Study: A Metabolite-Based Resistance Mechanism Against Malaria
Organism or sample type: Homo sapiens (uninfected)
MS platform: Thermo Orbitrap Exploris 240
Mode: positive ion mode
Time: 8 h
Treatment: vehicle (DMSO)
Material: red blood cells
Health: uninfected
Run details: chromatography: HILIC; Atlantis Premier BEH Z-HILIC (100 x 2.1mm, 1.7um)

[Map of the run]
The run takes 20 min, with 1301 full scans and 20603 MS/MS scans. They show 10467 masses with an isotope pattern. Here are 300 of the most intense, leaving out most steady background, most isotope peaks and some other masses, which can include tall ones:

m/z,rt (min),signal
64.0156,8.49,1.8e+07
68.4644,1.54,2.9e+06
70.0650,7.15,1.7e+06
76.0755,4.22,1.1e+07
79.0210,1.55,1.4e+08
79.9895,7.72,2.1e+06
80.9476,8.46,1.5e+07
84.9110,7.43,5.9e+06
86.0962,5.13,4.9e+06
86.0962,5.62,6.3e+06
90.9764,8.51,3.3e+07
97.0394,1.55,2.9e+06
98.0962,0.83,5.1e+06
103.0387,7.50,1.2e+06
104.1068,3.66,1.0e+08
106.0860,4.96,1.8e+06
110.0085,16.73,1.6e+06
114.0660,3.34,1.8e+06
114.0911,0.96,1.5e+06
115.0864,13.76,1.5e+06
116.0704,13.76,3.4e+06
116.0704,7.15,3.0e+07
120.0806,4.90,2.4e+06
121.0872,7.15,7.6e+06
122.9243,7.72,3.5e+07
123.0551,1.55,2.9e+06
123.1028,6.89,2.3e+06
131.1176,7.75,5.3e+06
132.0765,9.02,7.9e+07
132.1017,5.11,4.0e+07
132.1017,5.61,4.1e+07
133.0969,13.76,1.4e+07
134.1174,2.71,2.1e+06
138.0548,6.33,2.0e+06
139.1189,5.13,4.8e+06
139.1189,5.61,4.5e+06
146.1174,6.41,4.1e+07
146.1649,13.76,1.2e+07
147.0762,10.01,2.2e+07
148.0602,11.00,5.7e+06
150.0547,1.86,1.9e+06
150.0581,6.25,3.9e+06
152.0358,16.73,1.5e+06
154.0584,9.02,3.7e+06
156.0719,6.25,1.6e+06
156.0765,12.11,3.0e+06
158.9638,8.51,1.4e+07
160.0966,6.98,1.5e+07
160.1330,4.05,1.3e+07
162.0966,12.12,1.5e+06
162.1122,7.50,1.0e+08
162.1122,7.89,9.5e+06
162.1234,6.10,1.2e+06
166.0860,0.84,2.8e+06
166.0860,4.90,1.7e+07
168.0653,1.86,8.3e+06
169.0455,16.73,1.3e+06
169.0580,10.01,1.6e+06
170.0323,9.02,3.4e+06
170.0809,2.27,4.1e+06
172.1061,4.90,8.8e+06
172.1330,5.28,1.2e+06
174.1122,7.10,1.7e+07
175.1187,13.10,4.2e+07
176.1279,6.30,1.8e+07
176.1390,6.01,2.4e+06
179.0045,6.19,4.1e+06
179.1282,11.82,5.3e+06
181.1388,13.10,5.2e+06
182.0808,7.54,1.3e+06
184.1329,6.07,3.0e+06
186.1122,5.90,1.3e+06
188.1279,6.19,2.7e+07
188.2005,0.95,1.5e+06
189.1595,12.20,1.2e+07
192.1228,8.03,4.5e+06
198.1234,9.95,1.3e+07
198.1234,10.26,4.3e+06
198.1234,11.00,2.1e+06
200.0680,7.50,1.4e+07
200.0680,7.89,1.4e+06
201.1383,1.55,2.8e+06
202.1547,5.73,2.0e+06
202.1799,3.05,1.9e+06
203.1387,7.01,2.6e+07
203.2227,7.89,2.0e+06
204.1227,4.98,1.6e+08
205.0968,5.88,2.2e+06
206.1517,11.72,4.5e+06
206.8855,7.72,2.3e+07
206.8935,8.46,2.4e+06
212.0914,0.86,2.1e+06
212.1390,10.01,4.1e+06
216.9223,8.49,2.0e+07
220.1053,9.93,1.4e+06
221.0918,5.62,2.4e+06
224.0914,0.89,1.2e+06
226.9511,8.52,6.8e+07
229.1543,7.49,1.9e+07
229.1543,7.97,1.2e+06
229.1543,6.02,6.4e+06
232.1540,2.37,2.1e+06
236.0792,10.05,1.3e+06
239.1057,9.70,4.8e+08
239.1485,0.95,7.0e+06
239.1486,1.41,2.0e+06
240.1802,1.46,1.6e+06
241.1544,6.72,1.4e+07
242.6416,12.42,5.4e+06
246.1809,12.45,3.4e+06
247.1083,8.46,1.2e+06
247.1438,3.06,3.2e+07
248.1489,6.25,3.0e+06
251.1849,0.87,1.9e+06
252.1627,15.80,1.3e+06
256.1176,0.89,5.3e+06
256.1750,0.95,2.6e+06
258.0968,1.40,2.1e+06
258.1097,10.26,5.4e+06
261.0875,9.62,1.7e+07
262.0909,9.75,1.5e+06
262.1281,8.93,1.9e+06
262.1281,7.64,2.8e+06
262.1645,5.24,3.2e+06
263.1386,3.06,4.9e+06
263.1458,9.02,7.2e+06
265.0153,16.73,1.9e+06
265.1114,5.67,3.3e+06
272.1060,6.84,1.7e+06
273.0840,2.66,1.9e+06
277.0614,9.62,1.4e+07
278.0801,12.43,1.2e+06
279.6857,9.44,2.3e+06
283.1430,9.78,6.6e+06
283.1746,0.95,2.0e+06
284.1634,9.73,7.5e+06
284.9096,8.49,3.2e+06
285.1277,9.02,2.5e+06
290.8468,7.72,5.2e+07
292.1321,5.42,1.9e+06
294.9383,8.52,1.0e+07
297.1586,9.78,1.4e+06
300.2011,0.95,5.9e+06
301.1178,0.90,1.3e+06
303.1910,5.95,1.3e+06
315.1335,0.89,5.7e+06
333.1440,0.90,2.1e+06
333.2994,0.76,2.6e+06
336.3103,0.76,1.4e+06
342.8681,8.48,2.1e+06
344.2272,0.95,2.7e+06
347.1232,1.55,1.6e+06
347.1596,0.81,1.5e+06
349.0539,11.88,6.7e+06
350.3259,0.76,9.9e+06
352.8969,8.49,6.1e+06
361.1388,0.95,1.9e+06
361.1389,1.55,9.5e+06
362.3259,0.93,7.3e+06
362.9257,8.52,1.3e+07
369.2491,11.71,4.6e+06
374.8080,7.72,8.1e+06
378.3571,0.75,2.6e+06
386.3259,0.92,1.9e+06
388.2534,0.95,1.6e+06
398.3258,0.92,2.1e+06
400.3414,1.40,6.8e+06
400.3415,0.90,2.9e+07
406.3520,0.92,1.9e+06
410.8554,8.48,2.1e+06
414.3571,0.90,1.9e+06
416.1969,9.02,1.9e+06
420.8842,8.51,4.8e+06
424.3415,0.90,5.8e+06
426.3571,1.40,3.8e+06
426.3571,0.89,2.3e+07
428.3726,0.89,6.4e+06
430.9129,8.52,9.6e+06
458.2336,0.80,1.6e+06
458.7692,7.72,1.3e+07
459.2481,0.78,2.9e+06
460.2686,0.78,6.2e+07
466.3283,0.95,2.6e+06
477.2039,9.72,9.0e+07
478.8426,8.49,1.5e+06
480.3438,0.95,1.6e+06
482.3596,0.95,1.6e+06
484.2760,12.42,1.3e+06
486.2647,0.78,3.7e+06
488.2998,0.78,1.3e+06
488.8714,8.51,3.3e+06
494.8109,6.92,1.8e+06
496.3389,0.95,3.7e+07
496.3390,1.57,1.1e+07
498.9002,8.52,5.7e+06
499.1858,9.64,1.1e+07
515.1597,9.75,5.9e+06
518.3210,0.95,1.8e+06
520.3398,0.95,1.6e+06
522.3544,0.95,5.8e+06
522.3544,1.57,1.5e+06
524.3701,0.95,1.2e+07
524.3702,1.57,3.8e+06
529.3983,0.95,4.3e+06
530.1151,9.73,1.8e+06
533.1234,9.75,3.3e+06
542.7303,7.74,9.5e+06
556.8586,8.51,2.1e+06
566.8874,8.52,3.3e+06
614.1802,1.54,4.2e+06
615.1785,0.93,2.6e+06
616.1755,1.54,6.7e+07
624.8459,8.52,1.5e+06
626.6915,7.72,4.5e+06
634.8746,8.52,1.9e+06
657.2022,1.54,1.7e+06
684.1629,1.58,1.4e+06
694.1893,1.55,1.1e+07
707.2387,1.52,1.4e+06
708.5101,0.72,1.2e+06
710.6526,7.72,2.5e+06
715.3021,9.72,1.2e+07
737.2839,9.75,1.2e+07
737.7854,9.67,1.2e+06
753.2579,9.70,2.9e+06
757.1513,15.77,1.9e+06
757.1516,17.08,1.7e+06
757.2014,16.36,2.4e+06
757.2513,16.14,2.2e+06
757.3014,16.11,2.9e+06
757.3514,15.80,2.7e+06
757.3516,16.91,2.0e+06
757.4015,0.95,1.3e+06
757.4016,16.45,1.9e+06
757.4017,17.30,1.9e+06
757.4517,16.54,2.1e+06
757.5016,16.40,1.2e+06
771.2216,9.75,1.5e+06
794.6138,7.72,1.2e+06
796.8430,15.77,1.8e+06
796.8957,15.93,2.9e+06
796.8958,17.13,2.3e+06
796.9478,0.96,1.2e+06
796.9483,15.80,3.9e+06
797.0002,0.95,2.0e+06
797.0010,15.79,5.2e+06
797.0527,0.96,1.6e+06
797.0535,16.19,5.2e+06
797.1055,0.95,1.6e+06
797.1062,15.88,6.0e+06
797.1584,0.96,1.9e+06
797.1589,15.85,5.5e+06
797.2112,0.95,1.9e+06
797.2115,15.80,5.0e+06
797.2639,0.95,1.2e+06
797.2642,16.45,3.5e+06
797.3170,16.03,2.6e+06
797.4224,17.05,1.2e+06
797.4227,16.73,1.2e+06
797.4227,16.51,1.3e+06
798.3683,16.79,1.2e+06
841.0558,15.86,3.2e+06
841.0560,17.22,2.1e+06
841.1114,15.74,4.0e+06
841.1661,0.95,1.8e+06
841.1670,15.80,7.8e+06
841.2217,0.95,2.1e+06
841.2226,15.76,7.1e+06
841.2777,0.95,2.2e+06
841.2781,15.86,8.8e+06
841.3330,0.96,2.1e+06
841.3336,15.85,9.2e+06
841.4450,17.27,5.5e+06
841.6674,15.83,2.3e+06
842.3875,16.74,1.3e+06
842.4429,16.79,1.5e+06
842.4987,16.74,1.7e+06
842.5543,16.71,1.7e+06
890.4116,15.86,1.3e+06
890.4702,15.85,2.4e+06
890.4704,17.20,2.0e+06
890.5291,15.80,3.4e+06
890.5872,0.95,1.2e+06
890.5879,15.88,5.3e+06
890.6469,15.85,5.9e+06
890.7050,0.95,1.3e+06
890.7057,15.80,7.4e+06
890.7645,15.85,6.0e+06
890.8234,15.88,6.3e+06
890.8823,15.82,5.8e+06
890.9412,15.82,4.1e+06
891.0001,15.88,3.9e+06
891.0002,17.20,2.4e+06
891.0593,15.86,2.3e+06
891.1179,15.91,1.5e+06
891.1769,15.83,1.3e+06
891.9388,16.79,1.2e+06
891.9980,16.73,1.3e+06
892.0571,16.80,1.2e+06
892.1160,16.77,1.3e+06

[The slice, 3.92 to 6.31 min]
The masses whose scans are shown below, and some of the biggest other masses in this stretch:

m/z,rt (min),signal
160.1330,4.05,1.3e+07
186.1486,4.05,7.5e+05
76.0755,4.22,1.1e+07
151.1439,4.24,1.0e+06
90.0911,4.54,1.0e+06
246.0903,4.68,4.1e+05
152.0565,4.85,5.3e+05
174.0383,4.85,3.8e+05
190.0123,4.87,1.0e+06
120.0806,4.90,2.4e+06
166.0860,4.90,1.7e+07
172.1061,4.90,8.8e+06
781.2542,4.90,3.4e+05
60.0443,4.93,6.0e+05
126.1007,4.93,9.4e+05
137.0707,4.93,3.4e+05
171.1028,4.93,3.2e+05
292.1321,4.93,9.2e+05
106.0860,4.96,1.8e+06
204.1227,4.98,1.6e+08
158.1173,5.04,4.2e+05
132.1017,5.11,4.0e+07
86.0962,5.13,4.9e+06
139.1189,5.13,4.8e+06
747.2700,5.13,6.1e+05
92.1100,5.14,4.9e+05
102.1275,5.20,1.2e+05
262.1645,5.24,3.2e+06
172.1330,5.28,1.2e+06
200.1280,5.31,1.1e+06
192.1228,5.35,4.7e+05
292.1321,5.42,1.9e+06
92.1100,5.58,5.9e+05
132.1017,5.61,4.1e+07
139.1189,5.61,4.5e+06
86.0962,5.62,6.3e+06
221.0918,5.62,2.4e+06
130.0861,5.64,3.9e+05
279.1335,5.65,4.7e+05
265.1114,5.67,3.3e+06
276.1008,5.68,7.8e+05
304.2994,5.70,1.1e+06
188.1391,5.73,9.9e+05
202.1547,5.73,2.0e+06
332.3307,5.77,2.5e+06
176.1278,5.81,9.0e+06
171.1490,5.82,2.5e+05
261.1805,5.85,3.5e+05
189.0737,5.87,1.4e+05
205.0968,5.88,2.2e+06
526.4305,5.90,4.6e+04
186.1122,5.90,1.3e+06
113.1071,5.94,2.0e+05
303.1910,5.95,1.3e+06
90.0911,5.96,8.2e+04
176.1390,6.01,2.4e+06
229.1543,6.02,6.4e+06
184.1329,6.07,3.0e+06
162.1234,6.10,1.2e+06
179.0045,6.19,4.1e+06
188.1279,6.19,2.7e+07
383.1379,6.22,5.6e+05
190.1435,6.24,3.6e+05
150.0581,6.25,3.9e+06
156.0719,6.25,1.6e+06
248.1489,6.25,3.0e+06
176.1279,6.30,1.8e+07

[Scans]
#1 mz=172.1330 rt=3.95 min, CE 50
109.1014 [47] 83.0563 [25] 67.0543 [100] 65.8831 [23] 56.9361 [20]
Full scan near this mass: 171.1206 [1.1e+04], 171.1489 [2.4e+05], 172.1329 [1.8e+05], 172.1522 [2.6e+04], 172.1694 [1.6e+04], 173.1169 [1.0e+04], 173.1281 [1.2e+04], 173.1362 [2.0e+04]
Composition C9H18NO2+; not identified further. Confidence 0.99.
Peaks: 67.0543 C5H7+ (C4H11NO2 lost) | 109.1014 C8H13+ (CH5NO2 lost)

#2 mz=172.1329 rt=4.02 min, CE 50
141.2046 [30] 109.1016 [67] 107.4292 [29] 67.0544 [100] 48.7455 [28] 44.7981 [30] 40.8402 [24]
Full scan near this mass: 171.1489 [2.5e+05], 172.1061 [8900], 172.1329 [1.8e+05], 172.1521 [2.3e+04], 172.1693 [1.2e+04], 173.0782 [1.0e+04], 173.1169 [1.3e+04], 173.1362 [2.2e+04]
Composition C9H18NO2+; not identified further. Confidence 1.00.
Peaks: 67.0544 C5H7+ (C4H11NO2 lost) | 109.1016 C8H13+ (CH5NO2 lost)

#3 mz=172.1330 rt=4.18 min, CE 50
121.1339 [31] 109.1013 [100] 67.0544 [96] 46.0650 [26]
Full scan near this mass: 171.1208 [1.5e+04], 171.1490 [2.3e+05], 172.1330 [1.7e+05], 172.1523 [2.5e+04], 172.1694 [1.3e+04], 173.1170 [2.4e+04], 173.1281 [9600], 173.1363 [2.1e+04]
C9H18NO2+; most likely C9H17NO2 as [M+H]+. No structure assigned. Confidence 0.90.
Peaks: 46.0650 C2H8N+ (C7H10O2 lost) | 67.0544 C5H7+ (C4H11NO2 lost) | 109.1013 C8H13+ (CH5NO2 lost)
Structure candidates for C9H17NO2 [M+H]+, most likely first: 1-Amino-4-ethylcyclohexanecarboxylic acid, CCC1CCC(N)(C(=O)O)CC1: 0.29 | not listed: 0.71

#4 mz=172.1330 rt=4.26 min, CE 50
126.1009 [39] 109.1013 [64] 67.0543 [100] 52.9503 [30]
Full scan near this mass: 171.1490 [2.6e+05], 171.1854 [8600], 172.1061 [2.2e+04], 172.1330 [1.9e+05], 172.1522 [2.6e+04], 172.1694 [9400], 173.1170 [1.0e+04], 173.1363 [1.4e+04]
Composition C9H18NO2+; not identified further. Confidence 1.00.
Peaks: 67.0543 C5H7+ (C4H11NO2 lost) | 109.1013 C8H13+ (CH5NO2 lost)

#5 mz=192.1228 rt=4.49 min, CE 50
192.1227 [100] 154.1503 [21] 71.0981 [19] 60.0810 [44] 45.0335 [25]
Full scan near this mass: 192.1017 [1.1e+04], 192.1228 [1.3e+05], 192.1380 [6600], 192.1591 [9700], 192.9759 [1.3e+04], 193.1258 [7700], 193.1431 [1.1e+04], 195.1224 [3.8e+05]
Composition C8H18NO4+; not identified further. Confidence 0.93.
Peaks: 45.0335 C2H5O+ (C6H13NO3 lost) | 60.0810 C3H10N+ (C5H8O4 lost) | 192.1227 precursor

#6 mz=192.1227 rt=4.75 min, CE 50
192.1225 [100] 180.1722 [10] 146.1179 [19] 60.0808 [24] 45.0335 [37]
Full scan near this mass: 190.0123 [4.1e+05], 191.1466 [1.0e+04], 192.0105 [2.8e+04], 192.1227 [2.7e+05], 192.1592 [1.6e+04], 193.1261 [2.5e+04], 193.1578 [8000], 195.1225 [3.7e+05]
Composition C8H18NO4+; not identified further. Confidence 0.98. Class: Carboxylic acids and derivatives.
Peaks: 45.0335 C2H5O+ (C6H13NO3 lost) | 60.0808 C3H10N+ (C5H8O4 lost) | 146.1179 C7H16NO2+ (CH2O2 lost) | 192.1225 precursor

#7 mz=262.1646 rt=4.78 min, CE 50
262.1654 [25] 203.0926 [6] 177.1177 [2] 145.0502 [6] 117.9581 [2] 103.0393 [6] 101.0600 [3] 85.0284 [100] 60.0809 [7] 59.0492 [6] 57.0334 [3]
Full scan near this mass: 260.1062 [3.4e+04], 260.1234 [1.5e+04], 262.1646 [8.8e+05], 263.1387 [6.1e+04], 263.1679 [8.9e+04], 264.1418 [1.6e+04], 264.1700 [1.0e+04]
Fragments are those of a acylcarnitine. Mass fits CAR 5:0;O, C12H23NO5, as [M+H]+.
Peaks: 59.0492 C3H7O+ | 60.0809 C3H10N+ | 85.0284 C4H5O2+ (C8H19NO3 lost) | 103.0393 C4H7O3+ (C8H17NO2 lost) | 145.0502 C6H9O4+ (C6H15NO lost) | 262.1654 precursor

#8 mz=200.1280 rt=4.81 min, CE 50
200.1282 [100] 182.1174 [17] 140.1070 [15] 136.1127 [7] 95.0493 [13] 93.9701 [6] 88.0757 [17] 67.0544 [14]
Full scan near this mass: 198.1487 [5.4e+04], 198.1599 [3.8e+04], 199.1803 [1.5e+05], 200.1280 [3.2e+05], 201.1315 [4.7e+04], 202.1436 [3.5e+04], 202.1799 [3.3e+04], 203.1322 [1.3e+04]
Composition C10H18NO3+; not identified further. Confidence 1.00.
Peaks: 67.0544 C5H7+ (C5H11NO3 lost) | 88.0757 C4H10NO+ (C6H8O2 lost) | 95.0493 C6H7O+ (C4H11NO2 lost) | 136.1127 C9H14N+ (CH2O2 + H2O lost) | 140.1070 C8H14NO+ (C2H4O2 lost) | 182.1174 C10H16NO2+ (H2O lost) | 200.1282 precursor

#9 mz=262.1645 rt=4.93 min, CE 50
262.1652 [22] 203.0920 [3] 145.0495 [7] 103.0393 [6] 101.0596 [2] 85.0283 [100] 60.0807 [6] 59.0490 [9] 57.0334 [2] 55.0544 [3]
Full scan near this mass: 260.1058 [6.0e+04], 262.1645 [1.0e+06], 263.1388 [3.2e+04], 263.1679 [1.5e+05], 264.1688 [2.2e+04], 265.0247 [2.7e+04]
Fragments are those of a acylcarnitine. Mass fits CAR 5:0;O, C12H23NO5, as [M+H]+.
Peaks: 59.0490 C3H7O+ | 60.0807 C3H10N+ | 85.0283 C4H5O2+ (C8H19NO3 lost) | 103.0393 C4H7O3+ (C8H17NO2 lost) | 145.0495 C6H9O4+ (C6H15NO lost) | 262.1652 precursor

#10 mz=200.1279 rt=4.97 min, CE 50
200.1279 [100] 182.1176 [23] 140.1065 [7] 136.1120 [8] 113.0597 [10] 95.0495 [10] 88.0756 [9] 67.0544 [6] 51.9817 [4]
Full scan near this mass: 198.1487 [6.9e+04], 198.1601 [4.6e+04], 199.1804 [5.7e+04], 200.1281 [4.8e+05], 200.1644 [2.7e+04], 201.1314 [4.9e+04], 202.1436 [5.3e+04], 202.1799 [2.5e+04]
C10H18NO3+; most likely C10H17NO3 as [M+H]+. No structure assigned. Confidence 0.97.
Peaks: 67.0544 C5H7+ (C5H11NO3 lost) | 88.0756 C4H10NO+ (C6H8O2 lost) | 95.0495 C6H7O+ (C4H11NO2 lost) | 113.0597 C6H9O2+ (C4H9NO lost) | 136.1120 C9H14N+ (CH2O2 + H2O lost) | 140.1065 C8H14NO+ (C2H4O2 lost) | 182.1176 C10H16NO2+ (H2O lost) | 200.1279 precursor

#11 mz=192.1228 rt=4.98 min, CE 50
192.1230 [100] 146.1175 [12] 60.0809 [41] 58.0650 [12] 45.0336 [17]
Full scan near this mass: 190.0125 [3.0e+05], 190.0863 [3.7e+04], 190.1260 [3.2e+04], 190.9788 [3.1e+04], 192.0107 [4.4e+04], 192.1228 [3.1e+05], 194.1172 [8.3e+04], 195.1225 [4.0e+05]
Composition C8H18NO4+; not identified further. Confidence 1.00.
Peaks: 45.0336 C2H5O+ (C6H13NO3 lost) | 58.0650 C3H8N+ (C5H10O4 lost) | 60.0809 C3H10N+ (C5H8O4 lost) | 146.1175 C7H16NO2+ (CH2O2 lost) | 192.1230 precursor

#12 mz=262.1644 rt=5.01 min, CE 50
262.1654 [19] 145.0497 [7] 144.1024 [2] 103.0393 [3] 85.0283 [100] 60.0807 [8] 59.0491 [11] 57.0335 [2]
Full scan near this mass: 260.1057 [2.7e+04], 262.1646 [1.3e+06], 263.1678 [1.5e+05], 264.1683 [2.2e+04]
[M+H]+ of CAR 5:0;O, C12H23NO5 (rule-based lipid annotation). Only the carbons, unsaturation and extra oxygens of the chain are known.
Peaks: 59.0491 C3H7O+ | 60.0807 C3H10N+ | 85.0283 C4H5O2+ (C8H19NO3 lost) | 145.0497 C6H9O4+ (C6H15NO lost) | 262.1654 precursor

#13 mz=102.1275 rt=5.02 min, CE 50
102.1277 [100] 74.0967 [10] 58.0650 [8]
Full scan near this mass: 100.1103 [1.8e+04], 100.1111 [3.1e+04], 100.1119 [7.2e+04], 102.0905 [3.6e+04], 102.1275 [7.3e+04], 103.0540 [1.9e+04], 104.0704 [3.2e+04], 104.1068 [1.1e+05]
C6H16N+; most likely C6H15N as [M+H]+. No structure assigned. Confidence 0.91.
Peaks: 58.0650 C3H8N+ (C3H8 lost) | 74.0967 C4H12N+ (C2H4 lost) | 102.1277 precursor
Structure candidates for C6H15N [M+H]+, most likely first: Triethylamine, CCN(CC)CC: 0.45 | not listed: 0.55

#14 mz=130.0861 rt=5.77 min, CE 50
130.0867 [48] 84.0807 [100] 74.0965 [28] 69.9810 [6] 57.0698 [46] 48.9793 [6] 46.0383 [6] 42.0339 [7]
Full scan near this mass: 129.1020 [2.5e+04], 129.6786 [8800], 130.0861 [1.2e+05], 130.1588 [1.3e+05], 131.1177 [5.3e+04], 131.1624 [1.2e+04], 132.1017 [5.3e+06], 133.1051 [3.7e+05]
C6H12NO2+; most likely C6H11NO2 as [M+H]+. No structure assigned. Confidence 0.94.
Peaks: 42.0339 C2H4N+ (C4H8O2 lost) | 57.0698 C4H9+ (C2H3NO2 lost) | 74.0965 C4H12N+ (C2O2 lost) | 84.0807 C5H10N+ (CH2O2 lost) | 130.0867 precursor
Structure candidates for C6H11NO2 [M+H]+, most likely first: Pipecolic acid, O=C(O)C1CCCCN1: 0.21 | 2-imino-4-methylpentanoic acid, CC(C)CC(=N)C(=O)O: 0.03 | not listed: 0.76

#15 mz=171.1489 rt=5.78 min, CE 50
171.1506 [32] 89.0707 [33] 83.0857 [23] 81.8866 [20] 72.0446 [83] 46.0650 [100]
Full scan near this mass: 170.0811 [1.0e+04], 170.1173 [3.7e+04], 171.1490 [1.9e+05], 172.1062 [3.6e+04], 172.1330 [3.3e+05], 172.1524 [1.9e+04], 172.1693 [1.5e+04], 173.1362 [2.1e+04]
Best structure, with high confidence: 3-Cyclohexyl-1,1-dimethylurea, CN(C)C(=O)NC1CCCCC1 (C9H18N2O, [M+H]+). Confidence 0.91.
Peaks: 46.0650 C2H8N+ (C7H11NO lost) | 72.0446 C3H6NO+ (C6H13N lost) | 83.0857 C6H11+ (*C1CCCCC1) | 89.0707 C3H9N2O+ (C6H10 lost) | 171.1506 precursor
Structure candidates for C9H18N2O [M+H]+, most likely first: 3-Cyclohexyl-1,1-dimethylurea, CN(C)C(=O)NC1CCCCC1: 0.91 | not listed: 0.09

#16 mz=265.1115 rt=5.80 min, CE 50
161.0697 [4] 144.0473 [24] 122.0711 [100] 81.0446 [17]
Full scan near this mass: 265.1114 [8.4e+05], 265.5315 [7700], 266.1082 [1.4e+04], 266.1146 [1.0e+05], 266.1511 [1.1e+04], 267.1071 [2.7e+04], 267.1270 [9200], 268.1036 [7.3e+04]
Composition C12H17N4OS+; not identified further. Confidence 1.00. Class: Diazines.
Peaks: 81.0446 C4H5N2+ (C8H12N2OS lost) | 122.0711 C6H8N3+ (C6H9NOS lost) | 144.0473 C6H10NOS+ (C6H7N3 lost)

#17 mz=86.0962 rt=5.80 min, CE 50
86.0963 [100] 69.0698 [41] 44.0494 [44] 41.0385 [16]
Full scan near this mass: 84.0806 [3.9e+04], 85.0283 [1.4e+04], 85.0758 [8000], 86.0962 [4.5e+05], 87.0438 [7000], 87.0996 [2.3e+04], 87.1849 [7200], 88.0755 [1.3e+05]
Composition C5H12N+; not identified further. May be an in-source fragment. Confidence 1.00.
Peaks: 41.0385 C3H5+ (C2H7N lost) | 44.0494 C2H6N+ (C3H6 lost) | 69.0698 C5H9+ (NH3 lost) | 86.0963 precursor

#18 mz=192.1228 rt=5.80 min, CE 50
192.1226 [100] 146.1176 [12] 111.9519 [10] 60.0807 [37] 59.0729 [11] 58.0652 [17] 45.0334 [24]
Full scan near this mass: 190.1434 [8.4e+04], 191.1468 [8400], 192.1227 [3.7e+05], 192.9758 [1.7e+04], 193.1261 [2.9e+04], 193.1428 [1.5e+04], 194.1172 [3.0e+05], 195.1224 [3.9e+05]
Composition C8H18NO4+; not identified further. Confidence 1.00.
Peaks: 45.0334 C2H5O+ (C6H13NO3 lost) | 58.0652 C3H8N+ (C5H10O4 lost) | 60.0807 C3H10N+ (C5H8O4 lost) | 146.1176 C7H16NO2+ (CH2O2 lost) | 192.1226 precursor

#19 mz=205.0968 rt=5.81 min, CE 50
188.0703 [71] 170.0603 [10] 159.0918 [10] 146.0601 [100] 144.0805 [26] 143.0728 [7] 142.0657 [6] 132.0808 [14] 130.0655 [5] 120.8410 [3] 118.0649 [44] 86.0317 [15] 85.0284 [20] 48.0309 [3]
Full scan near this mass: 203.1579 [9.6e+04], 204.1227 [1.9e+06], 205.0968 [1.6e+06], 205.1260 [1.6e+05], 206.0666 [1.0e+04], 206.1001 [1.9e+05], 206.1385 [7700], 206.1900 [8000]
[M+H]+ of Tryptophan (C11H12N2O2); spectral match. NC(Cc1c[nH]c2ccccc12)C(=O)O.
Peaks: 118.0649 C8H8N+ (*c1c[nH]c2ccccc12) | 130.0655 C9H8N+ indolylmethyl (quinolinium) | 132.0808 C9H10N+ (*Cc1c[nH]c2ccccc12) | 142.0657 C10H8N+ (CH5NO2 lost) | 144.0805 C10H10N+ (CH3NO2 lost) | 146.0601 C9H8NO+ (C2H5NO lost) | 159.0918 C10H11N2+ tryptophan immonium | 170.0603 C11H8NO+ (H2O + NH3 lost) | 188.0703 C11H10NO2+ (NH3 lost)

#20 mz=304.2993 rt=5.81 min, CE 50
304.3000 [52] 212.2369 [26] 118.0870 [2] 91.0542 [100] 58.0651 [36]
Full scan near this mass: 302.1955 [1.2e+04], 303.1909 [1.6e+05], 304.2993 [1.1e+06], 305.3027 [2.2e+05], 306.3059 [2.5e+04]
[M]+ of C21H38N: Benzododecinium, CCCCCCCCCCCC[N+](C)(C)Cc1ccccc1, or an isomer much like it. Confidence 0.97. Class: Benzene and substituted derivatives.
Peaks: 58.0651 C3H8N+ | 91.0542 C7H7+ | 212.2369 C14H30N+ (C7H8 lost) | 304.3000 precursor

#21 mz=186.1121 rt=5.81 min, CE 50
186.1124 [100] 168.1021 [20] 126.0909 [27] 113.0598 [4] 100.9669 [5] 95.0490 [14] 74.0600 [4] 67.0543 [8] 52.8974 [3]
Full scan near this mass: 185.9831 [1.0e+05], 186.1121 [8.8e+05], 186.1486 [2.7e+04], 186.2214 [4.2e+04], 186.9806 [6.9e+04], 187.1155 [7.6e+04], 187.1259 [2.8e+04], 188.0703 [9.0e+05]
Composition C9H16NO3+; not identified further. Confidence 1.00.
Peaks: 67.0543 C5H7+ (C4H9NO3 lost) | 74.0600 C3H8NO+ (C6H8O2 lost) | 95.0490 C6H7O+ (C3H9NO2 lost) | 113.0598 C6H9O2+ (C3H7NO lost) | 126.0909 C7H12NO+ (C2H4O2 lost) | 168.1021 C9H14NO2+ (H2O lost) | 186.1124 precursor

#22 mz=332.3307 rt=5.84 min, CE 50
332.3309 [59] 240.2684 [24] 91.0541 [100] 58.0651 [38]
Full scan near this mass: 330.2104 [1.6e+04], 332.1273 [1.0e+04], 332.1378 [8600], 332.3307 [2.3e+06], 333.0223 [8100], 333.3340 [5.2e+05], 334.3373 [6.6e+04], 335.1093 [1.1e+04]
[M]+ of C23H42N: Benzyl-dimethyl-tetradecylammonium, CCCCCCCCCCCCCC[N+](C)(C)Cc1ccccc1, or an isomer much like it. Confidence 0.97. Class: Benzene and substituted derivatives.
Peaks: 58.0651 C3H8N+ | 91.0541 C7H7+ | 240.2684 C16H34N+ (C7H8 lost) | 332.3309 precursor

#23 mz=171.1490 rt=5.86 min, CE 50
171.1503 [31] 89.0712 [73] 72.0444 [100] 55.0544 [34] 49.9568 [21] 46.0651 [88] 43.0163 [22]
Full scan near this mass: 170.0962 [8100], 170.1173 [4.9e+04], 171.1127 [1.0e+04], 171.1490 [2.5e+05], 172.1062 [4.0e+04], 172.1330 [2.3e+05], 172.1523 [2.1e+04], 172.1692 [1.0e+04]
Best structure, with high confidence: 3-Cyclohexyl-1,1-dimethylurea, CN(C)C(=O)NC1CCCCC1 (C9H18N2O, [M+H]+). Confidence 0.90. Class: Organic carbonic acids and derivatives.
Peaks: 46.0651 C2H8N+ (C7H11NO lost) | 55.0544 C4H7+ (C5H12N2O lost) | 72.0444 C3H6NO+ (C6H13N lost) | 89.0712 C3H9N2O+ (C6H10 lost) | 171.1503 precursor
Structure candidates for C9H18N2O [M+H]+, most likely first: 3-Cyclohexyl-1,1-dimethylurea, CN(C)C(=O)NC1CCCCC1: 0.90 | not listed: 0.10

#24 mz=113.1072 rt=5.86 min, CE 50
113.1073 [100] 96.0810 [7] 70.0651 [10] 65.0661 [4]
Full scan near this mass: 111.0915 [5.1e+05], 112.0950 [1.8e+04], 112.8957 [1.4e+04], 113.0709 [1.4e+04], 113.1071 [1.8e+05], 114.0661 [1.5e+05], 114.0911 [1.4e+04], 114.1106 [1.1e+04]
Composition C6H13N2+; not identified further. Confidence 1.00.
Peaks: 70.0651 C4H8N+ (C2H5N lost) | 96.0810 C6H10N+ (NH3 lost) | 113.1073 precursor

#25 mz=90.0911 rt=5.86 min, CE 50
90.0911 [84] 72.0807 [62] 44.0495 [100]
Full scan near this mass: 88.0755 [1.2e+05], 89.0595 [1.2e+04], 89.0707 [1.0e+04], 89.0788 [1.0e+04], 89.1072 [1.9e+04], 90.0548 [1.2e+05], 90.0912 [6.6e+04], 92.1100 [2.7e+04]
C4H12NO+; most likely C4H11NO as [M+H]+. No structure assigned. Confidence 0.99. Class: Organonitrogen compounds.
Peaks: 44.0495 C2H6N+ (C2H6O lost) | 72.0807 C4H10N+ (H2O lost) | 90.0911 precursor
Structure candidates for C4H11NO [M+H]+, most likely first: 2-(ethylamino)ethanol, CCNCCO: 0.27 | Dimethylethanolamine, CN(C)CCO: 0.25 | 3-(methylamino)propan-1-ol, CNCCCO: 0.05 | not listed: 0.43

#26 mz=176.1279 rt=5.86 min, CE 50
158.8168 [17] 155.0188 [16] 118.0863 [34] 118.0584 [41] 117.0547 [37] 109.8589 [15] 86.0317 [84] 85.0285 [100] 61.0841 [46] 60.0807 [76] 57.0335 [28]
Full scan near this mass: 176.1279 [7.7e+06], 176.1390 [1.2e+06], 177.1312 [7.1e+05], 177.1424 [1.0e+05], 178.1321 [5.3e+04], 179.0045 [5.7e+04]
Composition C8H18NO3+; not identified further. Confidence 1.00.
Peaks: 57.0335 C3H5O+ (C5H13NO2 lost) | 60.0807 C3H10N+ (C5H8O3 lost) | 85.0285 C4H5O2+ | 117.0547 C5H9O3+ (C3H9N lost) | 118.0863 C5H12NO2+ (C3H6O lost)

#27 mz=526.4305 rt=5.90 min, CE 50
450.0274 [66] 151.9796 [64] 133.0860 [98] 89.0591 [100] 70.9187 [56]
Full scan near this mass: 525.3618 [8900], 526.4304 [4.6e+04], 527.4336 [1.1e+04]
Tentative composition C27H60NO8+. Confidence 0.56.
Structure candidates for C27H56O8 [M+NH4]+, most likely first: CCCCCCCCCCCCCOCCOCCOCCOCCOCCOCCOCCO: 0.13 | not listed: 0.87

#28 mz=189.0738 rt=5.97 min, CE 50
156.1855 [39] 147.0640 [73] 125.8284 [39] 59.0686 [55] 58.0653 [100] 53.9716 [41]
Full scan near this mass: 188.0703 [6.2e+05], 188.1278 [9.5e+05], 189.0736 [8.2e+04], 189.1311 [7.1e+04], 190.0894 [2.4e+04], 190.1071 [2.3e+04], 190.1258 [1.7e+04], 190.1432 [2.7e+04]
Composition C11H10NO2+; not identified further. What was isolated is the M+1 isotope of that ion. The spectrum may be mixed.

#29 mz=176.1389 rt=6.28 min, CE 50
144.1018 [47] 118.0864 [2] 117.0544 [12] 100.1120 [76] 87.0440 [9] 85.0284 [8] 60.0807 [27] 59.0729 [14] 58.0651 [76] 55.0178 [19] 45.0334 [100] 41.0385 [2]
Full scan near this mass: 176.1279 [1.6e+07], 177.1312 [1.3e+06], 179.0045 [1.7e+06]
Tentative composition C7H18N3O2+. A better scan would help confirm this. Confidence 0.81. The spectrum may be mixed.
Peaks: 45.0334 C2H5O+ (C5H13N3O lost) | 55.0178 C3H3O+ | 58.0651 C3H8N+ (C4H10N2O2 lost) | 60.0807 C3H10N+ (C4H8N2O2 lost) | 85.0284 C4H5O2+ | 87.0440 C4H7O2+ (C3H11N3 lost) | 100.1120 C6H14N+ (CH4N2O2 lost)

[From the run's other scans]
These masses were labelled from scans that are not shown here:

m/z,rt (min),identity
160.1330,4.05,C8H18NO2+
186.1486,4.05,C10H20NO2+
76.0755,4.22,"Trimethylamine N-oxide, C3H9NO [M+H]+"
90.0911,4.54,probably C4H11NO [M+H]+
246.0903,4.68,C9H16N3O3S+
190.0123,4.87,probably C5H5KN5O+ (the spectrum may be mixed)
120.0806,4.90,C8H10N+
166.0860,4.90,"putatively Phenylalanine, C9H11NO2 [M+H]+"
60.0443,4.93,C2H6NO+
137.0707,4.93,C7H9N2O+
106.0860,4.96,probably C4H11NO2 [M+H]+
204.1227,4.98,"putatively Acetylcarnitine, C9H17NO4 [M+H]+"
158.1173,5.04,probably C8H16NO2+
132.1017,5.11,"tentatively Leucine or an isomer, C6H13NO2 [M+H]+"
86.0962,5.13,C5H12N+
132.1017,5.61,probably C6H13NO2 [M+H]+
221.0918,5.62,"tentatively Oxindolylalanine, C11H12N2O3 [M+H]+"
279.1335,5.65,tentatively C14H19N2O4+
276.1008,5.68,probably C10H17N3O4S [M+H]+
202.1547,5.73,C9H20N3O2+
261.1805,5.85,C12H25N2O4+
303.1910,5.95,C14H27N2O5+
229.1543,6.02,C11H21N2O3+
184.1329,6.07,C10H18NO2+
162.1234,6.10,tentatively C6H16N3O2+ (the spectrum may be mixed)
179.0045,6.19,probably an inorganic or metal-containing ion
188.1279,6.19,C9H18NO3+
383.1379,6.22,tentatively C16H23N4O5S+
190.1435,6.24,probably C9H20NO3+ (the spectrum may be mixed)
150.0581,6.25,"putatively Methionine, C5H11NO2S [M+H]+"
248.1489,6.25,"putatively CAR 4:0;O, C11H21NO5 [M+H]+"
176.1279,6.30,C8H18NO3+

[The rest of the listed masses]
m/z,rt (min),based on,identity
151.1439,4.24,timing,probably [2M+H]+ of the molecule that gives 76.0755 (Trimethylamine N-oxide)
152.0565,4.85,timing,probably [M+H]+ of the molecule that gives 190.0123 (C5H5N5O)
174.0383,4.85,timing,probably [M+Na]+ of the molecule that gives 190.0123 (C5H5N5O)
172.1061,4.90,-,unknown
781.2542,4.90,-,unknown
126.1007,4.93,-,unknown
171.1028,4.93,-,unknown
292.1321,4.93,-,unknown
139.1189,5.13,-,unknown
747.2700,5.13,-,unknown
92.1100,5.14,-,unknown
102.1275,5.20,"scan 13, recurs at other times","probably C6H15N [M+H]+ (perhaps background, or a peak's tail)"
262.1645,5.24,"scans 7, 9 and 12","CAR 5:0;O, C12H23NO5 [M+H]+"
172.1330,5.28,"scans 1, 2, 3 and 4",probably C9H17NO2 [M+H]+
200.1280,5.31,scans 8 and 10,probably C10H17NO3 [M+H]+
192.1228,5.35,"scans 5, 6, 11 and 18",C8H18NO4+
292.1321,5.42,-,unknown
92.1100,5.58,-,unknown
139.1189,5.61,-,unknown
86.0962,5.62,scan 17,C5H12N+
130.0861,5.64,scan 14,probably C6H11NO2 [M+H]+
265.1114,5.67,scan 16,C12H17N4OS+
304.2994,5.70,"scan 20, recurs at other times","Benzododecinium or an isomer, C21H38N [M]+, usually a lab contaminant (perhaps background, or a peak's tail)"
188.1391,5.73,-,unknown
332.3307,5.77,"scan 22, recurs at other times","Benzyl-dimethyl-tetradecylammonium or an isomer, C23H42N [M]+, usually a lab contaminant (perhaps background, or a peak's tail)"
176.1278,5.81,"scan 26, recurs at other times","C8H18NO3+ (perhaps background, or a peak's tail)"
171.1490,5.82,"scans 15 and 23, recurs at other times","3-Cyclohexyl-1,1-dimethylurea, C9H18N2O [M+H]+ (perhaps background, or a peak's tail)"
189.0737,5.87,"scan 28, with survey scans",probably an isotope peak of 188.0703
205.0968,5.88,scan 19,"putatively Tryptophan, C11H12N2O2 [M+H]+"
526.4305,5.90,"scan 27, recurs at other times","tentatively C27H60NO8+ (perhaps background, or a peak's tail)"
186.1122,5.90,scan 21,C9H16NO3+
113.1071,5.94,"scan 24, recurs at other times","C6H13N2+ (perhaps background, or a peak's tail)"
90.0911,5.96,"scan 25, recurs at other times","probably C4H11NO [M+H]+ (perhaps background, or a peak's tail)"
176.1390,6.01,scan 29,tentatively C7H18N3O2+ (the spectrum may be mixed)
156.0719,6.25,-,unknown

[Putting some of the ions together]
- At 4.22 min, 2 masses probably come from one molecule, Trimethylamine N-oxide (C3H9NO): 76.0755 [M+H]+ and 151.1439 [2M+H]+.
- At 4.87 min, 3 masses probably come from one molecule, C5H5N5O: 190.0123 [M+K]+, 152.0565 [M+H]+ and 174.0383 [M+Na]+.